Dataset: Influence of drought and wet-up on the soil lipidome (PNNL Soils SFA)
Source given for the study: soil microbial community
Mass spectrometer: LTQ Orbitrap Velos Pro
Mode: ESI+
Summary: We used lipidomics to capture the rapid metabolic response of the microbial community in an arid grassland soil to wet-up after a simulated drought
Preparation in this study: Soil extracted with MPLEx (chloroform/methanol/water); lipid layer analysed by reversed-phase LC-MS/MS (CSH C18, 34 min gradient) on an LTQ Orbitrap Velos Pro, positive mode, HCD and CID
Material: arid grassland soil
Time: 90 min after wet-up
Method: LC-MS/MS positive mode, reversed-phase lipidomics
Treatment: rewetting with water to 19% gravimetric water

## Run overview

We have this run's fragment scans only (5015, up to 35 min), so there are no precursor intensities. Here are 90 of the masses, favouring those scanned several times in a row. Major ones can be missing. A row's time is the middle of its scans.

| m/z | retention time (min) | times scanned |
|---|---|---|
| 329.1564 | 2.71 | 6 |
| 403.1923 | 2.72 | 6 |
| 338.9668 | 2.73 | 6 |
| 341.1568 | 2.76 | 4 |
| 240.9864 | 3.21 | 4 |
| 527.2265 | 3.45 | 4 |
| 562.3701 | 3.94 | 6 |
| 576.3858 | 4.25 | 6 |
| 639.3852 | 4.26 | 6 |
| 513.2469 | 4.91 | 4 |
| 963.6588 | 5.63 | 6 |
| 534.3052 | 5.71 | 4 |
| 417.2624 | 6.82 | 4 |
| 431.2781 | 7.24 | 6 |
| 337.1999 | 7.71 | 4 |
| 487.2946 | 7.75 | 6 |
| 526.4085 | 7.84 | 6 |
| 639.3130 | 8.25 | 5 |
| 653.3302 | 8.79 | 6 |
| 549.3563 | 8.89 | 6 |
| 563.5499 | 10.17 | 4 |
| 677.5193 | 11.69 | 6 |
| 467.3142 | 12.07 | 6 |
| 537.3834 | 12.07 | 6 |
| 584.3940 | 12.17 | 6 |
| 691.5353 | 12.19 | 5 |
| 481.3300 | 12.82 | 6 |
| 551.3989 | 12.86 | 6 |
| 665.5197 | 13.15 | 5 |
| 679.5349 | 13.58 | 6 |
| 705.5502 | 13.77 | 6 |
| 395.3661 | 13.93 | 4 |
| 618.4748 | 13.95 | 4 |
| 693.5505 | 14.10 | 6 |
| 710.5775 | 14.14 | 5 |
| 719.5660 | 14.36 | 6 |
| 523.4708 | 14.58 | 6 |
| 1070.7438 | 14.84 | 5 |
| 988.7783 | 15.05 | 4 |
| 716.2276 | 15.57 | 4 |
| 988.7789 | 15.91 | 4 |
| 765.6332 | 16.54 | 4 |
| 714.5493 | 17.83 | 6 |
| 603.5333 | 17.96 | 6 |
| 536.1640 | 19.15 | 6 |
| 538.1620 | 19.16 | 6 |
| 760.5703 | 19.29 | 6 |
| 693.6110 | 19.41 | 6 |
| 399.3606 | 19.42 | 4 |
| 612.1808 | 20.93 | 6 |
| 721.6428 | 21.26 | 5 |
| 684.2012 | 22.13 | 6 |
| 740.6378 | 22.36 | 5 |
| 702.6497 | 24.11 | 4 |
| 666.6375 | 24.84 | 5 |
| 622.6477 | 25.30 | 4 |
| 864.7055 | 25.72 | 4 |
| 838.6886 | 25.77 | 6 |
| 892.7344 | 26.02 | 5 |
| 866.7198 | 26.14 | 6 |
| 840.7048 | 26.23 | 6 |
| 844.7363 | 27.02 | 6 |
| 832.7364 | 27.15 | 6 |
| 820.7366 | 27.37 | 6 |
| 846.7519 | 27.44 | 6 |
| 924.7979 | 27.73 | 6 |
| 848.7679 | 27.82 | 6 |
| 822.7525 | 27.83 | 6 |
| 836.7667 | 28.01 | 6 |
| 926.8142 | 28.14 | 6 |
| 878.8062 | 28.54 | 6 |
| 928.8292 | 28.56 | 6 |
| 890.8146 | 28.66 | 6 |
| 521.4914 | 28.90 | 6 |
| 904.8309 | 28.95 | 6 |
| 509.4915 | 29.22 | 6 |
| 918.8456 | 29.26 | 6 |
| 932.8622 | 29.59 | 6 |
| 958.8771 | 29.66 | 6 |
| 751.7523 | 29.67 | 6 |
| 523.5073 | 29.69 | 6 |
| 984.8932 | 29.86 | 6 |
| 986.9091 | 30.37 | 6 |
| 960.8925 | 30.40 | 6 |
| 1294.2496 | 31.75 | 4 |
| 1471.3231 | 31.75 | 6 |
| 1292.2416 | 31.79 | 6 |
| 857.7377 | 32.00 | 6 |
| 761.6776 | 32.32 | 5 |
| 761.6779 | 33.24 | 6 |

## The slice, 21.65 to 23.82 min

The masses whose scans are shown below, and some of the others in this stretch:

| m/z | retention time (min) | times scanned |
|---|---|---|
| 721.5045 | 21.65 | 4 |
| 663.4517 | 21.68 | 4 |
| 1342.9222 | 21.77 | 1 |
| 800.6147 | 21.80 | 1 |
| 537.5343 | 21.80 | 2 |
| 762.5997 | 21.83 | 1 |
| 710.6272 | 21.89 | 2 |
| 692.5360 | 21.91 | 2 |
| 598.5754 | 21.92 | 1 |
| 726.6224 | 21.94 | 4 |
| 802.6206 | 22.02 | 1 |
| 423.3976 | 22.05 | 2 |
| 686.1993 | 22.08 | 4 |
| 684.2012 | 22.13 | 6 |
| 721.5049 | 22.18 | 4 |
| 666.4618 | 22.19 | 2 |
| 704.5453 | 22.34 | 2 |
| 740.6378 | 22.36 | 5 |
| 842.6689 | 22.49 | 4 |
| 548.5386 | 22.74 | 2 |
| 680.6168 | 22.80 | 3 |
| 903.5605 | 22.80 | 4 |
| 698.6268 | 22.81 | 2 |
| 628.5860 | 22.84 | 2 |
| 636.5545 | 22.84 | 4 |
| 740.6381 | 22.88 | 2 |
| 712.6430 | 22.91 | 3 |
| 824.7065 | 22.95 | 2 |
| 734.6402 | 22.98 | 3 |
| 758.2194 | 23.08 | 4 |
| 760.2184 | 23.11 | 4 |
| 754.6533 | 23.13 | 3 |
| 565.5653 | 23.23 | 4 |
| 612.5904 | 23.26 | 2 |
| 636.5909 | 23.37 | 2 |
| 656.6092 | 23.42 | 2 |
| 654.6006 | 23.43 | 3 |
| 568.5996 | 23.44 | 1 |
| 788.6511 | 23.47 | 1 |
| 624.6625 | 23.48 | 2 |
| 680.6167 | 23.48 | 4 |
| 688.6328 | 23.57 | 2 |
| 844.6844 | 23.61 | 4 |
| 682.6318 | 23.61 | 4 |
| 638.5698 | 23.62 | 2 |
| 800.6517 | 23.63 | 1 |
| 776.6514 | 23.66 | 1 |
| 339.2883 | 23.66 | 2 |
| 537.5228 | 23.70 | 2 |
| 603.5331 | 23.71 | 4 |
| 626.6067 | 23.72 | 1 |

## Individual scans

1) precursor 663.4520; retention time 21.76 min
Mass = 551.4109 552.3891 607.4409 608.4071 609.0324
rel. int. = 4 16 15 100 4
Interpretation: The ion is C42H64O4P+. A better scan would help confirm this. Much of the strong signal is not assigned to this ion.

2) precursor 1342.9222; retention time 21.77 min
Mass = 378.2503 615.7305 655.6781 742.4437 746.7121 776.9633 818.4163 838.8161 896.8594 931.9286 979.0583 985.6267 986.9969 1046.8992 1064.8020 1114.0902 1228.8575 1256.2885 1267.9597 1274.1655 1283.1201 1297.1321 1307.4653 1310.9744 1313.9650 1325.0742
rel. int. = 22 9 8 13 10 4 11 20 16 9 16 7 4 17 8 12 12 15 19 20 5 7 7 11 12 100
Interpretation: The ion is C84H130NO8P2+. This ion alone may not settle the call.

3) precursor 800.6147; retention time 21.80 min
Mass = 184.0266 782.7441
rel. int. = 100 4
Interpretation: Ion formula probably C45H87NO8P+. A better scan would help confirm this.

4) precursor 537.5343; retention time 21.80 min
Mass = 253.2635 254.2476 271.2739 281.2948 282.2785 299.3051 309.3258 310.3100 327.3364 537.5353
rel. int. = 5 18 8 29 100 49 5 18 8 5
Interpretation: [M+H]+ of C34H68N2O2; a weak lead is N-[2-(hexadecanoylamino)ethyl]hexadecanamide, CCCCCCCCCCCCCCCC(=O)NCCNC(=O)CCCCCCCCCCCCCCC or something close to it. Likely class: Fatty Acyls.
Fragment ions:
253.2635 = C16H33N2+
254.2476 = C16H32NO+
271.2739 = C16H35N2O+
281.2948 = C18H37N2+
282.2785 = C18H36NO+
299.3051 = C18H39N2O+
309.3258 = C20H41N2+
310.3100 = C20H40NO+
327.3364 = C20H43N2O+
537.5353 = C34H69N2O2+ precursor

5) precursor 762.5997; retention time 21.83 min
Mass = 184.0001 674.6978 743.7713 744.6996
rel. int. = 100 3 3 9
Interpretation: Ion formula probably C42H85NO8P+. Likely class: Glycerophospholipids.
Fragment ions:
184.0001 = C3H7NO6P+

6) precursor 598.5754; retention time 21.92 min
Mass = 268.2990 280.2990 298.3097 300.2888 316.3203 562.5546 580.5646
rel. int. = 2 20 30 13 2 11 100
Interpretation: Tentatively the lipid Cer 37:0;O3 (C37H75NO4, [M+H]+).
Fragment ions:
280.2990 = C19H38N+
298.3097 = C19H40NO+
300.2888 = C18H38NO2+
562.5546 = C37H72NO2+
580.5646 = C37H74NO3+

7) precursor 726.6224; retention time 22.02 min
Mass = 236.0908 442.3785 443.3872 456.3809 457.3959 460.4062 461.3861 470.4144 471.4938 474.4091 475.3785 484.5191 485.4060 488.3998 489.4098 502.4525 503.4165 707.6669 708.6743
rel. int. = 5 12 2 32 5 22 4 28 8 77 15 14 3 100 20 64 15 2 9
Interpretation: The ion is C43H84NO7+. A better scan would help confirm this.

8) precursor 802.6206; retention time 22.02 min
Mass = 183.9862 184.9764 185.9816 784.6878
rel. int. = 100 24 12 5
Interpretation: Ion formula probably C45H87NO8P+. What was isolated is the M+2 isotope of that ion.

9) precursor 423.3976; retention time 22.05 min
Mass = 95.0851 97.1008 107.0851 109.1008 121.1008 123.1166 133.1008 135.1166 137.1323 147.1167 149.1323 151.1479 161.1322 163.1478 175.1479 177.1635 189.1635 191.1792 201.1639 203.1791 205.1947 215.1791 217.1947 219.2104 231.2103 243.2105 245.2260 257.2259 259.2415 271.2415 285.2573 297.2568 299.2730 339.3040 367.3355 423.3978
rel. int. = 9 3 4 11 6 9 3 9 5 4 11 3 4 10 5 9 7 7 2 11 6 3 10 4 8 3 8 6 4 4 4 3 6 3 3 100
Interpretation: Ion formula probably C31H51+.
Fragment ions:
95.0851 = C7H11+
97.1008 = C7H13+
107.0851 = C8H11+
109.1008 = C8H13+
121.1008 = C9H13+
123.1166 = C9H15+
133.1008 = C10H13+
135.1166 = C10H15+
137.1323 = C10H17+
147.1167 = C11H15+
149.1323 = C11H17+
151.1479 = C11H19+
161.1322 = C12H17+
163.1478 = C12H19+
175.1479 = C13H19+
177.1635 = C13H21+
189.1635 = C14H21+
191.1792 = C14H23+
201.1639 = C15H21+
203.1791 = C15H23+
205.1947 = C15H25+
215.1791 = C16H23+
217.1947 = C16H25+
219.2104 = C16H27+
231.2103 = C17H27+
243.2105 = C18H27+
245.2260 = C18H29+
257.2259 = C19H29+
259.2415 = C19H31+
271.2415 = C20H31+
285.2573 = C21H33+
297.2568 = C22H33+
299.2730 = C22H35+
339.3040 = C25H39+
367.3355 = C27H43+
423.3978 = C31H51+ precursor

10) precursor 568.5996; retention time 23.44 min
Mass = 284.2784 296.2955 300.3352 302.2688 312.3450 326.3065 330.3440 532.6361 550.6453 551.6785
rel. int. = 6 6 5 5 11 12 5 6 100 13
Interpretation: Reads as inorganic or metal-containing ion. A better scan would help confirm this.

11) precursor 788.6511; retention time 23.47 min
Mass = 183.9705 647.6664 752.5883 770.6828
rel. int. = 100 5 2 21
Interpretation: Ion formula probably C45H91NO7P+. A better scan would help confirm this. Much of the strong signal is not assigned to this ion.

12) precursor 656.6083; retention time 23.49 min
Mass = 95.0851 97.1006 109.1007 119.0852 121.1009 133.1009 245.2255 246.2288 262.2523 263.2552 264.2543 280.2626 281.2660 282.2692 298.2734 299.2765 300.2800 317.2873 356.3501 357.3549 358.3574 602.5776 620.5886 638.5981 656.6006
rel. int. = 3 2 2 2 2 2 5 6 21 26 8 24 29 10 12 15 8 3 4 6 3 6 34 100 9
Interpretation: Ion formula probably C40H80NO5+. What was isolated is the M+2 isotope of that ion.

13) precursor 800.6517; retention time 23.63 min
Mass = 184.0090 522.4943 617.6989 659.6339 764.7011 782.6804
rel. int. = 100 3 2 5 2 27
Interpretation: Ion formula probably C46H91NO7P+. A better scan would help confirm this.

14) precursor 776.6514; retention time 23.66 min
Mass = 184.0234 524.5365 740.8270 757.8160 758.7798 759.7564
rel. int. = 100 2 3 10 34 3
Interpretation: Ion formula probably C44H91NO7P+. A better scan would help confirm this.

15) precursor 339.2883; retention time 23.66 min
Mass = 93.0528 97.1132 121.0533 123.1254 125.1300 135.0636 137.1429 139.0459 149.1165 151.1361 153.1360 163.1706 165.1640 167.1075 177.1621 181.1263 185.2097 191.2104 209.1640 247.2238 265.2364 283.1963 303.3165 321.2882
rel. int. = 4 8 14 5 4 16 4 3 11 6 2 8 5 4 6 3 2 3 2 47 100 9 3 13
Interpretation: The ion is C21H39O3+. A better scan would help confirm this. Much of the strong signal is not assigned to this ion.

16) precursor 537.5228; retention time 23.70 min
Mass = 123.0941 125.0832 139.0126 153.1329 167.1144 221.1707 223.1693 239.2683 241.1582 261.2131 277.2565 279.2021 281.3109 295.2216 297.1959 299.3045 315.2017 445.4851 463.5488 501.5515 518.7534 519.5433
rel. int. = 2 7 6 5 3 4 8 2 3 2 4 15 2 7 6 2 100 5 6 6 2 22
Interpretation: Ion formula probably C35H69O3+. A better scan would help confirm this. Much of the strong signal is not assigned to this ion.

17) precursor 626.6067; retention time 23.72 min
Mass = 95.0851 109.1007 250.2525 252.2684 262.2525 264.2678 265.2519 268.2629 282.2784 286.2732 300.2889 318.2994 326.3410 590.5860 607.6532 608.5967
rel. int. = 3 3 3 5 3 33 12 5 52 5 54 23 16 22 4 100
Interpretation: Tentatively the lipid Cer 39:0;O3 (C39H79NO4, [M+H]+).
Fragment ions:
252.2684 = C17H34N+
264.2678 = C18H34N+
265.2519 = C18H33O+
268.2629 = C17H34NO+
282.2784 = C18H36NO+
286.2732 = C17H36NO2+
300.2889 = C18H38NO2+
318.2994 = C18H40NO3+
326.3410 = C21H44NO+
590.5860 = C39H76NO2+
608.5967 = C39H78NO3+

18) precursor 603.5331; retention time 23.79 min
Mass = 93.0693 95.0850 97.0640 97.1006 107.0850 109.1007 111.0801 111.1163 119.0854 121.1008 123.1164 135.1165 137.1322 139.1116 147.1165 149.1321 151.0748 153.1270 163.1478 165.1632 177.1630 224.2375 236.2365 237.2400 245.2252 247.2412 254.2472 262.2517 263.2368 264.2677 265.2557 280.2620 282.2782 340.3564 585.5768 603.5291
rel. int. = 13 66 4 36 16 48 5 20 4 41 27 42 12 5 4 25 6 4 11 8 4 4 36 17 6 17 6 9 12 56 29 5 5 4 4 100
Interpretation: Small ions: 165.1632 C12H21+, 163.1478 C12H19+, 153.1270 C10H17O+, 149.1321 C11H17+, 147.1165 C11H15+, 139.1116 C9H15O+, 137.1322 C10H17+, 135.1165 C10H15+, 123.1164 C9H15+, 121.1008 C9H13+, 119.0854 C9H11+, 111.1163 C8H15+, 111.0801 C7H11O+, 109.1007 C8H13+, 107.0850 C8H11+, 97.1006 C7H13+, 95.0850 C7H11+, 93.0693 C7H9+. Formula: undetermined. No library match.

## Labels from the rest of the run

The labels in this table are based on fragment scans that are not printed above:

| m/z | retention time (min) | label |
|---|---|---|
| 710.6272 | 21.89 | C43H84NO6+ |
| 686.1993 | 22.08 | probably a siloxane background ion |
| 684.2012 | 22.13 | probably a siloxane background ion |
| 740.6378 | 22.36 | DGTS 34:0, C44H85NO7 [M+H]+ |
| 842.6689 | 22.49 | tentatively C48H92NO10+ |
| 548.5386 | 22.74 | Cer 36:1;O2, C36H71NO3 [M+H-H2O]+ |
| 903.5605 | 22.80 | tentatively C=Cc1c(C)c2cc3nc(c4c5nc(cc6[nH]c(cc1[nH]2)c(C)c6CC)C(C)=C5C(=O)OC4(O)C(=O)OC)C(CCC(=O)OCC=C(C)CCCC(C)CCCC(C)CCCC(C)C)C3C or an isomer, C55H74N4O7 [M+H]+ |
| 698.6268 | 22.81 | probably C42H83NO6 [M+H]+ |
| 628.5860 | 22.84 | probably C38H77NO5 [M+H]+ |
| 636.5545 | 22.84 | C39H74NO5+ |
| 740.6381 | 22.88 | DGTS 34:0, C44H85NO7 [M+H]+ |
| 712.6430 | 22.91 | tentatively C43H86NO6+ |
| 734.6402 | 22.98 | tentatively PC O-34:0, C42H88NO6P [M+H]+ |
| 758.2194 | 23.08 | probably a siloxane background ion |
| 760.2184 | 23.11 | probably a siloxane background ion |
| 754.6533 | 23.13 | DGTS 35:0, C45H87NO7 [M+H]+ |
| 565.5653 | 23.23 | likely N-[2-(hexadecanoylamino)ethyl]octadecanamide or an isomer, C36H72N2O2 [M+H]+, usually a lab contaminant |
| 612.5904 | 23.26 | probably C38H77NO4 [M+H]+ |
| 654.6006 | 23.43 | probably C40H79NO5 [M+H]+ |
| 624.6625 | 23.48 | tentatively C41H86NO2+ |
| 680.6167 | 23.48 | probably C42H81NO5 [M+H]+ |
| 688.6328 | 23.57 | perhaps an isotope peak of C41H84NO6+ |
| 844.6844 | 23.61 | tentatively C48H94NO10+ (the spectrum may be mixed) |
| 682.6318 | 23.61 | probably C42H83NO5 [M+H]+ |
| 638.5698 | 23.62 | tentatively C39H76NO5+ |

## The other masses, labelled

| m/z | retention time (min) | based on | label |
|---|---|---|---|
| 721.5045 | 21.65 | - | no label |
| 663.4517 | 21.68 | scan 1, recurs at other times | probably C42H64O4P+ (the spectrum may be mixed) (perhaps background, or a peak's tail) |
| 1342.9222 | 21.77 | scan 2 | probably C84H130NO8P2+ |
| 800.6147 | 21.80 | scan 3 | tentatively C45H87NO8P+ |
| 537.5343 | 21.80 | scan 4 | tentatively N-[2-(hexadecanoylamino)ethyl]hexadecanamide or an isomer, C34H68N2O2 [M+H]+, usually a lab contaminant |
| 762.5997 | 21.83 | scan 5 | tentatively C42H85NO8P+ |
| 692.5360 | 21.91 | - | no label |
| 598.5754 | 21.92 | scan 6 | tentatively Cer 37:0;O3, C37H75NO4 [M+H]+ |
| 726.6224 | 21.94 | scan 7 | probably C43H84NO7+ |
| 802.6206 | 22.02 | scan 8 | perhaps an isotope peak of C45H87NO8P+ |
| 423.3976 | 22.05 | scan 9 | tentatively C31H51+ |
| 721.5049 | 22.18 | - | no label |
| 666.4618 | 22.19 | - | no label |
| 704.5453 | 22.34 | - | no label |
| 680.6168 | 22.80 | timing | probably [M+H-H2O]+ of the molecule that gives 698.6268 (C42H83NO6) |
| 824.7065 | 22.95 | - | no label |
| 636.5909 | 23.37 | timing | probably [M+H-H2O]+ of the molecule that gives 654.6006 (C40H79NO5) |
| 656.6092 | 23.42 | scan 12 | perhaps an isotope peak of C40H80NO5+ |
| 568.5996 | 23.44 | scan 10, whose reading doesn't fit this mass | no label |
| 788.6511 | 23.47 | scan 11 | tentatively C45H91NO7P+ (the spectrum may be mixed) |
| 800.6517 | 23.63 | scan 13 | tentatively C46H91NO7P+ |
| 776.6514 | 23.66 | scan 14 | tentatively C44H91NO7P+ |
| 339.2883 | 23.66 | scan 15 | probably C21H39O3+ (the spectrum may be mixed) |
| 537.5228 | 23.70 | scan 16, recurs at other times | tentatively C35H69O3+ (the spectrum may be mixed) (perhaps background, or a peak's tail) |
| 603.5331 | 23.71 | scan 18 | no label |
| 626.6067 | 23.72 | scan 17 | tentatively Cer 39:0;O3, C39H79NO4 [M+H]+ |

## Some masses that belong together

- At 22.81 min, 2 masses probably come from one molecule, C42H83NO6: 698.6268 [M+H]+ and 680.6168 [M+H-H2O]+.
- At 23.43 min, 2 masses probably come from one molecule, C40H79NO5: 654.6006 [M+H]+ and 636.5909 [M+H-H2O]+.